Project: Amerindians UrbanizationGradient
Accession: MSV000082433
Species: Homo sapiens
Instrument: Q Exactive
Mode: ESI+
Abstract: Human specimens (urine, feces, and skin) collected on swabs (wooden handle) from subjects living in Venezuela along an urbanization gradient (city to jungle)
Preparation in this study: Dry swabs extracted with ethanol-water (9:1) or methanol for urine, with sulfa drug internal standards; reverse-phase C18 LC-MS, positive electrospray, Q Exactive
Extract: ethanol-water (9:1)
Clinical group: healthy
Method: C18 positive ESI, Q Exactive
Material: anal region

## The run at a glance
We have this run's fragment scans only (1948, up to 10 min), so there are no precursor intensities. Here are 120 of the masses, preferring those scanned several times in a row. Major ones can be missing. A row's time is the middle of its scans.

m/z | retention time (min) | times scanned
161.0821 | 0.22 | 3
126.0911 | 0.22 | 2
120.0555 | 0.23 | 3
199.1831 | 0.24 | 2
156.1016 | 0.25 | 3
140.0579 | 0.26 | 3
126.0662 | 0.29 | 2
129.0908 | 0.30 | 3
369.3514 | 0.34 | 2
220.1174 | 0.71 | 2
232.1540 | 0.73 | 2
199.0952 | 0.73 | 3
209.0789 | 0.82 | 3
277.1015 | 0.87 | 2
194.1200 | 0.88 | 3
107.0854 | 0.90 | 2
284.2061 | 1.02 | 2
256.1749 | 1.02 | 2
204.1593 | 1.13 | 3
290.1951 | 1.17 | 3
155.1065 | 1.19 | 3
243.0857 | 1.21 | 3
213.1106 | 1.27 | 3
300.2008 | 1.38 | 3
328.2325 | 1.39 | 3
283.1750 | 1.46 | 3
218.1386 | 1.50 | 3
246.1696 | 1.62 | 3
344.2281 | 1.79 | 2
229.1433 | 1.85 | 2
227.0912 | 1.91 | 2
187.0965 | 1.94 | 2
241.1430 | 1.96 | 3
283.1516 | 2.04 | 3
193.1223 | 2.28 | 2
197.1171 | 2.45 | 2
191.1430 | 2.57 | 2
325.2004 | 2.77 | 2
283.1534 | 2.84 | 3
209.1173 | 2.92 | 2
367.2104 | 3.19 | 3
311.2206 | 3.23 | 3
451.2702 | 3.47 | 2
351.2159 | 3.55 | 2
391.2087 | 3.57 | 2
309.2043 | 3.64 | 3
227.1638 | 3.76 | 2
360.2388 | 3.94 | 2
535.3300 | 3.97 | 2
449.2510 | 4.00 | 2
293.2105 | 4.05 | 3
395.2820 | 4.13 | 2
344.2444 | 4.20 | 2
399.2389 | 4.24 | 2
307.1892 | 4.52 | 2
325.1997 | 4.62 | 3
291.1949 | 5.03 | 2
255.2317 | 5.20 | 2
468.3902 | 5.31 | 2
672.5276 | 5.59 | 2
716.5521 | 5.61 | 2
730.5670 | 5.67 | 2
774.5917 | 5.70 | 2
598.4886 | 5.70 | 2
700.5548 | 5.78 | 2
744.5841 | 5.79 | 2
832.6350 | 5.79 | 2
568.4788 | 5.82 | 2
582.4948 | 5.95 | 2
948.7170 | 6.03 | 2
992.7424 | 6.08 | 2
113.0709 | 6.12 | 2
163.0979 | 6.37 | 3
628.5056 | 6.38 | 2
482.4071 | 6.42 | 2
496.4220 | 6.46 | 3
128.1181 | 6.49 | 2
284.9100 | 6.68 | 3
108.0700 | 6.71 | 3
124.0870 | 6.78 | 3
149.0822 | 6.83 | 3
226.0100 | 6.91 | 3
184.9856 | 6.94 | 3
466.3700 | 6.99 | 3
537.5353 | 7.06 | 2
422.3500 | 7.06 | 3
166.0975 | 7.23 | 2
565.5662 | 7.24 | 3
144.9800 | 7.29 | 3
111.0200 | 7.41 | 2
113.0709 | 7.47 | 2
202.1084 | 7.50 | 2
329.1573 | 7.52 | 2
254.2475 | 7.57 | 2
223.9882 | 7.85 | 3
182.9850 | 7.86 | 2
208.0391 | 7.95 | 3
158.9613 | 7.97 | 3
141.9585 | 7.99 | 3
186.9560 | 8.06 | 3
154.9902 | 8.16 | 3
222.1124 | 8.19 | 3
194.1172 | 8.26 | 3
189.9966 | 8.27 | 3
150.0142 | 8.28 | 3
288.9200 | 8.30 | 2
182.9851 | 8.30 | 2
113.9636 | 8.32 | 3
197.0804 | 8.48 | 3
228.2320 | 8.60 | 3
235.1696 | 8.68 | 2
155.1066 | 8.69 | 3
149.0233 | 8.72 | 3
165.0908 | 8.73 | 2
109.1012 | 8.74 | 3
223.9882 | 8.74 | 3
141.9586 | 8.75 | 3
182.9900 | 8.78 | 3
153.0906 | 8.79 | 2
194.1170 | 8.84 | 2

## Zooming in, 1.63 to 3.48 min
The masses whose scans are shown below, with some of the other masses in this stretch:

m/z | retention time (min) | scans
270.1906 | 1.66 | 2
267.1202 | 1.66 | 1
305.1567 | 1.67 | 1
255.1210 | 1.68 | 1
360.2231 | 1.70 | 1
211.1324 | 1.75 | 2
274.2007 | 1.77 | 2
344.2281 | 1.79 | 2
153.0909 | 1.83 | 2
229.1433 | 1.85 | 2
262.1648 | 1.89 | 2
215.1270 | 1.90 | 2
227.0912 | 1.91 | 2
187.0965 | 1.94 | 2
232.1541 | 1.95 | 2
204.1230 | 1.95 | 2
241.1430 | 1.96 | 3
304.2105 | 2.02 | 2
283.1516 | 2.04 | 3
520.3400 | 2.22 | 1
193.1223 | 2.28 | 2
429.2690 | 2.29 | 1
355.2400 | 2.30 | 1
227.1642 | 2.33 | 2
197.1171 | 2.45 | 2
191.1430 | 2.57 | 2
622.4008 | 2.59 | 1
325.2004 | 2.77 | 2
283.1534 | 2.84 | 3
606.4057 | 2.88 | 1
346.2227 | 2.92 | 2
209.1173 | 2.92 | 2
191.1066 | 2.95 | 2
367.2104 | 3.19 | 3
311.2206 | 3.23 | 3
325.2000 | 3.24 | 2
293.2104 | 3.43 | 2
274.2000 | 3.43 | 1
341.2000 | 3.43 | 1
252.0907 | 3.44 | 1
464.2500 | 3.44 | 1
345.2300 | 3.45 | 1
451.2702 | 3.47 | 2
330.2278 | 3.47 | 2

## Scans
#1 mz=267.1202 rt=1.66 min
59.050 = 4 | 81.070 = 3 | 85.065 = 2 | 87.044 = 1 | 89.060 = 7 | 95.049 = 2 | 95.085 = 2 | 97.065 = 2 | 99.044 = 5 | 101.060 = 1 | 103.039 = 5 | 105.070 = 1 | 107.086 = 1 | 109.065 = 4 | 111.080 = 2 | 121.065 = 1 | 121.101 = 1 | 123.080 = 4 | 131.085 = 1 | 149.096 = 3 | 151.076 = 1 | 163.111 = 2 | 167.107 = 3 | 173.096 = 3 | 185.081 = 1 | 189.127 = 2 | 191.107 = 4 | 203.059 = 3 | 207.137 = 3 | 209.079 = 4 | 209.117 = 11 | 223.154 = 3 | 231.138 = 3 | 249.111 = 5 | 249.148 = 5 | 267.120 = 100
Likely formula C12H20O5 ([M+Na]+, ion C12H20NaO5+).
Assigned peaks: 59.050: C3H7O+; 81.070: C6H9+; 85.065: C5H9O+; 87.044: C4H7O2+; 89.060: C4H9O2+; 95.049: C6H7O+; 95.085: C7H11+; 97.065: C6H9O+; 99.044: C5H7O2+; 101.060: C5H9O2+; 103.039: C4H7O3+; 105.070: C8H9+; 107.086: C8H11+; 109.065: C7H9O+; 111.080: C7H11O+; 121.065: C8H9O+; 121.101: C9H13+; 131.085: C10H11+; 149.096: C10H13O+; 151.076: C9H11O2+; 163.111: C11H15O+; 167.107: C10H15O2+; 173.096: C12H13O+; 185.081: C9H13O4+; 191.107: C12H15O2+; 209.079: C9H14NaO4+; 209.117: C12H17O3+; 267.120: C12H20NaO5+ (precursor)

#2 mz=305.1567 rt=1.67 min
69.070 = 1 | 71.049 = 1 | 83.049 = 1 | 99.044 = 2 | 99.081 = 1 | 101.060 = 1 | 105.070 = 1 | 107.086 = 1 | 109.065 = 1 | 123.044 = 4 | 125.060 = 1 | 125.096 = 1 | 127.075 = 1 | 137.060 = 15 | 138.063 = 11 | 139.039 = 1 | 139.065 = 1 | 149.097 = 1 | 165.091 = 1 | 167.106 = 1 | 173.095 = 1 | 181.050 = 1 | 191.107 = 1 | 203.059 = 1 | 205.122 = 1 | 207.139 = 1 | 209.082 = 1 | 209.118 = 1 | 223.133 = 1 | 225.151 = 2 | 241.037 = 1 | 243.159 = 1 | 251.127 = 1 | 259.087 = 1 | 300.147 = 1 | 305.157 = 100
Likely formula C12H26O7 ([M+Na]+, ion C12H26NaO7+). This ion alone may not settle the call.
Assigned peaks: 69.070: C5H9+; 71.049: C4H7O+; 83.049: C5H7O+; 99.044: C5H7O2+; 99.081: C6H11O+; 101.060: C5H9O2+; 105.070: C8H9+; 107.086: C8H11+; 109.065: C7H9O+; 123.044: C7H7O2+; 125.060: C7H9O2+; 125.096: C8H13O+; 127.075: C7H11O2+; 137.060: C8H9O2+; 139.039: C7H7O3+; 149.097: C10H13O+; 165.091: C10H13O2+; 167.106: C10H15O2+; 209.118: C12H17O3+; 305.157: C12H26NaO7+ (precursor)

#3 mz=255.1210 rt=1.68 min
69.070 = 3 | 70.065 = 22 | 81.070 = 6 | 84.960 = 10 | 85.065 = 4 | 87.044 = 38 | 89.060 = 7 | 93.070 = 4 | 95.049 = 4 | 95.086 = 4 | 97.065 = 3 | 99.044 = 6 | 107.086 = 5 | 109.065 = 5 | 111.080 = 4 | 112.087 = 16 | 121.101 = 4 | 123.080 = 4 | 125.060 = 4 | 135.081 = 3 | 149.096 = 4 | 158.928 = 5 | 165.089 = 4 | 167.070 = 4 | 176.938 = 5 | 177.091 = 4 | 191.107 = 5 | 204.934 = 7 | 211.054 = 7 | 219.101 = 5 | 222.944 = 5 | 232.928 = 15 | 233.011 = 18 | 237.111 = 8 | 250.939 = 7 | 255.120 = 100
Losses from the precursor: H2O to 237.111, 2 H2O to 219.101. Low-mass fragments fit 121.101 C9H13+, 112.087 C5H10N3+, 107.086 C8H11+, 95.086 C7H11+, 95.049 C6H7O+, 93.070 C7H9+, 89.060 C4H9O2+, 87.044 C4H7O2+, 85.065 C5H9O+, 81.070 C6H9+, 70.065 C4H8N+, 69.070 C5H9+.

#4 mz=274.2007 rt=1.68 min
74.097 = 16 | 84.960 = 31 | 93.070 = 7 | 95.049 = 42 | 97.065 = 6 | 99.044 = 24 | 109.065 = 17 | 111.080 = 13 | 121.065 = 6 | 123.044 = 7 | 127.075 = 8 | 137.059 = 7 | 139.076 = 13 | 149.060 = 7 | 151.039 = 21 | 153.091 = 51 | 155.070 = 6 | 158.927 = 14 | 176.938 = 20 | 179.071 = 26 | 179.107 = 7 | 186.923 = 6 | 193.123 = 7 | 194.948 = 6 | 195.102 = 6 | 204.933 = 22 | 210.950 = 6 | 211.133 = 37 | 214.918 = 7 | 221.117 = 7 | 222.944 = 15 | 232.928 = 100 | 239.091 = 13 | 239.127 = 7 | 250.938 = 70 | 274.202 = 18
Tentative composition C14H28NO4+. A better scan would help confirm this. Much of the strong signal is not assigned to this ion.

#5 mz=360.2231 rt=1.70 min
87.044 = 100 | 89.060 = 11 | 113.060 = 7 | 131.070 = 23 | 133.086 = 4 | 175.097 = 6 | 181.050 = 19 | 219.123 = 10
Tentative composition C14H34NO9+.
Assigned peaks: 87.044: C4H7O2+; 89.060: C4H9O2+; 113.060: C6H9O2+; 131.070: C6H11O3+; 133.086: C6H13O3+; 175.097: C8H15O4+; 181.050: C9H9O4+

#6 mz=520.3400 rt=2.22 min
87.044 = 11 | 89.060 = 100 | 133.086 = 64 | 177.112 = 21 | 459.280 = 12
Low-mass fragments fit 89.060 C4H9O2+, 87.044 C4H7O2+.

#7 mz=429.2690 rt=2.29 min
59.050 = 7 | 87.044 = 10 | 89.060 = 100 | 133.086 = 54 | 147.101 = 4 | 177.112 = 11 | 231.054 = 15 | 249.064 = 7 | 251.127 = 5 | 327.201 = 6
Likely formula C19H40O10 ([M+H]+, ion C19H41O10+). Likely class: Organooxygen compounds.
Assigned peaks: 59.050: C3H7O+; 87.044: C4H7O2+; 89.060: C4H9O2+; 133.086: C6H13O3+; 147.101: C7H15O3+; 177.112: C8H17O4+; 327.201: C14H31O8+
Structure candidates for C19H40O10 [M+H]+, most likely first: CC(O)COCCOCCOCCOCCOCCOCCOCCOCCO 0.13; CC(CO)OCCOCCOCCOCCOCCOCCOCCOCCO (in silico) 0.06; OCCCOCCOCCOCCOCCOCCOCCOCCOCCO (in silico) 0.04; nonaethylene glycol monomethyl ether, COCCOCCOCCOCCOCCOCCOCCOCCOCCO 0.04; not listed 0.73

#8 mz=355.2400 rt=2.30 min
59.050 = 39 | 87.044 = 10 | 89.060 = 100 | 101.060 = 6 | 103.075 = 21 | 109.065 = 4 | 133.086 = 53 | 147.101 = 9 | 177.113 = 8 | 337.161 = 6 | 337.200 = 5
Low-mass fragments fit 101.060 C5H9O2+, 89.060 C4H9O2+, 87.044 C4H7O2+, 59.050 C3H7O+.

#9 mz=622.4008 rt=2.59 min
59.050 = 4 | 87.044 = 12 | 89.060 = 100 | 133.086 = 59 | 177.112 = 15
Likely formula C27H56O14 ([M+NH4]+, ion C27H60NO14+). Likely class: Organooxygen compounds.
Assigned peaks: 59.050: C3H7O+; 87.044: C4H7O2+; 89.060: C4H9O2+; 133.086: C6H13O3+; 177.112: C8H17O4+
Structure candidates for C27H56O14 [M+NH4]+, most likely first: COCCOCCOCCOCCOCCOCCOCCOCCOCCOCCOCCOCCOCCO 0.24; OCCOCCOCCOCCOCCOCCOCCCOCCOCCOCCOCCOCCOCCO (in silico) 0.04; CC(COCCOCCOCCOCCOCCOCCO)OCCOCCOCCOCCOCCOCCO (in silico) 0.03; CC(O)COCCOCCOCCOCCOCCOCCOCCOCCOCCOCCOCCOCCO (in silico) 0.03; not listed 0.66

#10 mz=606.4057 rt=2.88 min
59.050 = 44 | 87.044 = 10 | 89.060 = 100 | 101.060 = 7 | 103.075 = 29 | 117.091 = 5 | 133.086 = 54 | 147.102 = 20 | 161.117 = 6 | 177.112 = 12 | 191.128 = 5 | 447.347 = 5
Likely formula C27H56O13 ([M+NH4]+, ion C27H60NO13+). Likely class: Organooxygen compounds.
Assigned peaks: 59.050: C3H7O+; 87.044: C4H7O2+; 89.060: C4H9O2+; 101.060: C5H9O2+; 103.075: C5H11O2+; 117.091: C6H13O2+; 133.086: C6H13O3+; 147.102: C7H15O3+; 161.117: C8H17O3+; 177.112: C8H17O4+; 191.128: C9H19O4+
Structure candidates for C27H56O13 [M+NH4]+, most likely first: CCOCCOCCOCCOCCOCCOCCOCCOCCOCCOCCOCCOCCOC 0.07; CCCOCCOCCOCCOCCOCCOCCOCCOCCOCCOCCOCCOCCO 0.05; not listed 0.88

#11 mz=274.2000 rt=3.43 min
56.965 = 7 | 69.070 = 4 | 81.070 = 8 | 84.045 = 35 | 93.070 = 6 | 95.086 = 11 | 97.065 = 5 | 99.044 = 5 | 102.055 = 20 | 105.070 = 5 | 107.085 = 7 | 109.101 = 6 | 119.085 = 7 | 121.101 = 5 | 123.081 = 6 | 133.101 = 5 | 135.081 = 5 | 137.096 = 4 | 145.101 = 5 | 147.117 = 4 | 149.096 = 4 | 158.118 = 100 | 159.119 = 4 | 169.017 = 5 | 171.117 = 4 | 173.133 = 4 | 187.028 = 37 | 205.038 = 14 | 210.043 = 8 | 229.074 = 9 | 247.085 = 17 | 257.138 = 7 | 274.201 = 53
Tentative composition C14H28NO4+.
Assigned peaks: 69.070: C5H9+; 81.070: C6H9+; 84.045: C4H6NO+; 93.070: C7H9+; 95.086: C7H11+; 97.065: C6H9O+; 99.044: C5H7O2+; 102.055: C4H8NO2+; 105.070: C8H9+; 107.085: C8H11+; 109.101: C8H13+; 119.085: C9H11+; 121.101: C9H13+; 133.101: C10H13+; 135.081: C9H11O+; 137.096: C9H13O+; 145.101: C11H13+; 147.117: C11H15+; 149.096: C10H13O+; 158.118: C8H16NO2+; 171.117: C13H15+; 173.133: C13H17+; 274.201: C14H28NO4+ (precursor)

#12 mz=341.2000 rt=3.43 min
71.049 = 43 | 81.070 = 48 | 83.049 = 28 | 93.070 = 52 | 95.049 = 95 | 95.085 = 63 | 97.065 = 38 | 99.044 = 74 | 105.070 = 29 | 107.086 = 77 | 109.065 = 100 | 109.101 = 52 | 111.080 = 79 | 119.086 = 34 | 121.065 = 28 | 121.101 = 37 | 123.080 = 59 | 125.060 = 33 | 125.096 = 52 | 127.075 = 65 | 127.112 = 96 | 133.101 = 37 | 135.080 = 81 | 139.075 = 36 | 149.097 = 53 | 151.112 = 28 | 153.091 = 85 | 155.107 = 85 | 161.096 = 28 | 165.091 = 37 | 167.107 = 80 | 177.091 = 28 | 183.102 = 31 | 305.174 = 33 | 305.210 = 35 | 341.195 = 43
Tentative formulas, best first: C16H29N4O2S+ 0.25. Low-mass fragments fit 155.107 C9H15O2+, 149.097 C10H13O+, 133.101 C10H13+, 125.060 C7H9O2+, 121.101 C9H13+, 121.065 C8H9O+, 119.086 C9H11+, 109.101 C8H13+, 107.086 C8H11+, 105.070 C8H9+, 95.085 C7H11+, 93.070 C7H9+, 83.049 C5H7O+, 81.070 C6H9+, 71.049 C4H7O+.

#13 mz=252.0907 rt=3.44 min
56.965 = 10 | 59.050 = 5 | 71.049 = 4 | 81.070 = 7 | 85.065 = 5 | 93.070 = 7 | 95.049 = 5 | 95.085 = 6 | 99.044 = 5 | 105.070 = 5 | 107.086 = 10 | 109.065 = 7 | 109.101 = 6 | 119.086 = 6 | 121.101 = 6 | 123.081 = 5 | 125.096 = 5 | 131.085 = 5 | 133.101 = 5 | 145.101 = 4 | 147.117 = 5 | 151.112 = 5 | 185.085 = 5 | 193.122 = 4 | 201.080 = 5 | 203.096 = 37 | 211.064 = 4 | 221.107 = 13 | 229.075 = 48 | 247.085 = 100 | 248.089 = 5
Low-mass fragments fit 133.101 C10H13+, 121.101 C9H13+, 119.086 C9H11+, 109.101 C8H13+, 107.086 C8H11+, 105.070 C8H9+, 95.085 C7H11+, 95.049 C6H7O+, 93.070 C7H9+, 81.070 C6H9+.

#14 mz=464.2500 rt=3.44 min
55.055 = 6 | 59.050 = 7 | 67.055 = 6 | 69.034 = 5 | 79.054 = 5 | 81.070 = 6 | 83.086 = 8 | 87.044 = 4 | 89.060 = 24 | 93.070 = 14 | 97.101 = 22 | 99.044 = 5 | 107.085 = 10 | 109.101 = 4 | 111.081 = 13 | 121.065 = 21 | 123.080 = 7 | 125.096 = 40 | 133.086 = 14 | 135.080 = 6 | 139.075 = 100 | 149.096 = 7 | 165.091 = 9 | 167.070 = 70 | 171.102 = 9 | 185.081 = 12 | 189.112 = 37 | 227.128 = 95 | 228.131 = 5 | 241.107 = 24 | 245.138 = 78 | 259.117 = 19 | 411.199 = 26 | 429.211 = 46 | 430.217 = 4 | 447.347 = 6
Tentative composition C21H38NO10+.
Assigned peaks: 55.055: C4H7+; 59.050: C3H7O+; 67.055: C5H7+; 69.034: C4H5O+; 79.054: C6H7+; 81.070: C6H9+; 83.086: C6H11+; 87.044: C4H7O2+; 89.060: C4H9O2+; 93.070: C7H9+; 97.101: C7H13+; 99.044: C5H7O2+; 107.085: C8H11+; 109.101: C8H13+; 111.081: C7H11O+; 121.065: C8H9O+; 125.096: C8H13O+; 133.086: C6H13O3+; 135.080: C9H11O+; 139.075: C8H11O2+; 149.096: C10H13O+; 165.091: C10H13O2+; 167.070: C9H11O3+; 171.102: C9H15O3+; 185.081: C9H13O4+; 189.112: C9H17O4+; 227.128: C12H19O4+; 241.107: C12H17O5+; 245.138: C12H21O5+; 259.117: C12H19O6+; 411.199: C21H31O8+; 429.211: C21H33O9+

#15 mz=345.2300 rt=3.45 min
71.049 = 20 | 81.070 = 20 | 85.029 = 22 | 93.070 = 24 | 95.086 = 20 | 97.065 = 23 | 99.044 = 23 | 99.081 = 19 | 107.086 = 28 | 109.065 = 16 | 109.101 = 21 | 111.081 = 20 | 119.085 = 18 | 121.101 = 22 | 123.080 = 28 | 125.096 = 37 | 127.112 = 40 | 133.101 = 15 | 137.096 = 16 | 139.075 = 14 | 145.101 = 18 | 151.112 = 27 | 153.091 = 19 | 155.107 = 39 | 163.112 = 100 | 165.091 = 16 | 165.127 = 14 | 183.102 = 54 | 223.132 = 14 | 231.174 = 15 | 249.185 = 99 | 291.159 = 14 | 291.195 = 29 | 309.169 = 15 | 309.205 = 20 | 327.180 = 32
Low-mass fragments fit 145.101 C11H13+, 133.101 C10H13+, 121.101 C9H13+, 119.085 C9H11+, 109.101 C8H13+, 107.086 C8H11+, 95.086 C7H11+, 93.070 C7H9+, 85.029 C4H5O2+, 81.070 C6H9+, 71.049 C4H7O+.

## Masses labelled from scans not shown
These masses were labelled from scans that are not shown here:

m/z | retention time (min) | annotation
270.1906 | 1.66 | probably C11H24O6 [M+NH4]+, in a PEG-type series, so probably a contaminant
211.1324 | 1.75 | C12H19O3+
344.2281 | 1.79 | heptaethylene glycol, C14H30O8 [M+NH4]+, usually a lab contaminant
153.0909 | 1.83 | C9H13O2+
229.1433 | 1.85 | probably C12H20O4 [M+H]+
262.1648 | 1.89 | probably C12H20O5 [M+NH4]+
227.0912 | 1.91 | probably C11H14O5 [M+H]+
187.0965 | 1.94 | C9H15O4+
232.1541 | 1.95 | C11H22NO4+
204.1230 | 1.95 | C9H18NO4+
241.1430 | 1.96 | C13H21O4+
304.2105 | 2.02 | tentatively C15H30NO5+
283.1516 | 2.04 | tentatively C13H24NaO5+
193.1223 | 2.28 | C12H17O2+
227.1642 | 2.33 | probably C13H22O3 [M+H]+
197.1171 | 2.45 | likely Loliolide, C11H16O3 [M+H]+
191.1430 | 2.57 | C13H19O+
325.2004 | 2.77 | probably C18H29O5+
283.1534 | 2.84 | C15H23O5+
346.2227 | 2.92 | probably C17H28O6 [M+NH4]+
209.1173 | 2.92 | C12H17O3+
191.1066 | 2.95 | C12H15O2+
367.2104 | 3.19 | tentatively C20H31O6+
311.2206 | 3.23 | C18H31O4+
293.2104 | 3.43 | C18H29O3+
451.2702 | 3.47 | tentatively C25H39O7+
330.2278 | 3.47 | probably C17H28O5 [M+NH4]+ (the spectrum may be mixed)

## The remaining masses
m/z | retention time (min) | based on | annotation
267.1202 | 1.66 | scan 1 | probably C12H20O5 [M+Na]+
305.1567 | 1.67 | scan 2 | probably C12H26O7 [M+Na]+
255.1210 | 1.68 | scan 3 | unknown
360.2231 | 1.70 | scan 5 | tentatively C14H34NO9+
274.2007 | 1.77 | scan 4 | tentatively C14H28NO4+ (the spectrum may be mixed)
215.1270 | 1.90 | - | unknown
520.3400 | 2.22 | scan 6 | unknown
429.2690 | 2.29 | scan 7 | probably C19H40O10 [M+H]+
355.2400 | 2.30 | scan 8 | unknown
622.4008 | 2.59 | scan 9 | probably C27H56O14 [M+NH4]+, in a PEG-type series, so probably a contaminant
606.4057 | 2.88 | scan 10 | probably C27H56O13 [M+NH4]+, in a PEG-type series, so probably a contaminant
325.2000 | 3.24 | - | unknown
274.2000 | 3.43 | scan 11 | tentatively C14H28NO4+
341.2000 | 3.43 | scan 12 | unknown
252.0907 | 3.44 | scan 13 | unknown
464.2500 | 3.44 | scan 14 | tentatively C21H38NO10+
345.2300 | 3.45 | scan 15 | unknown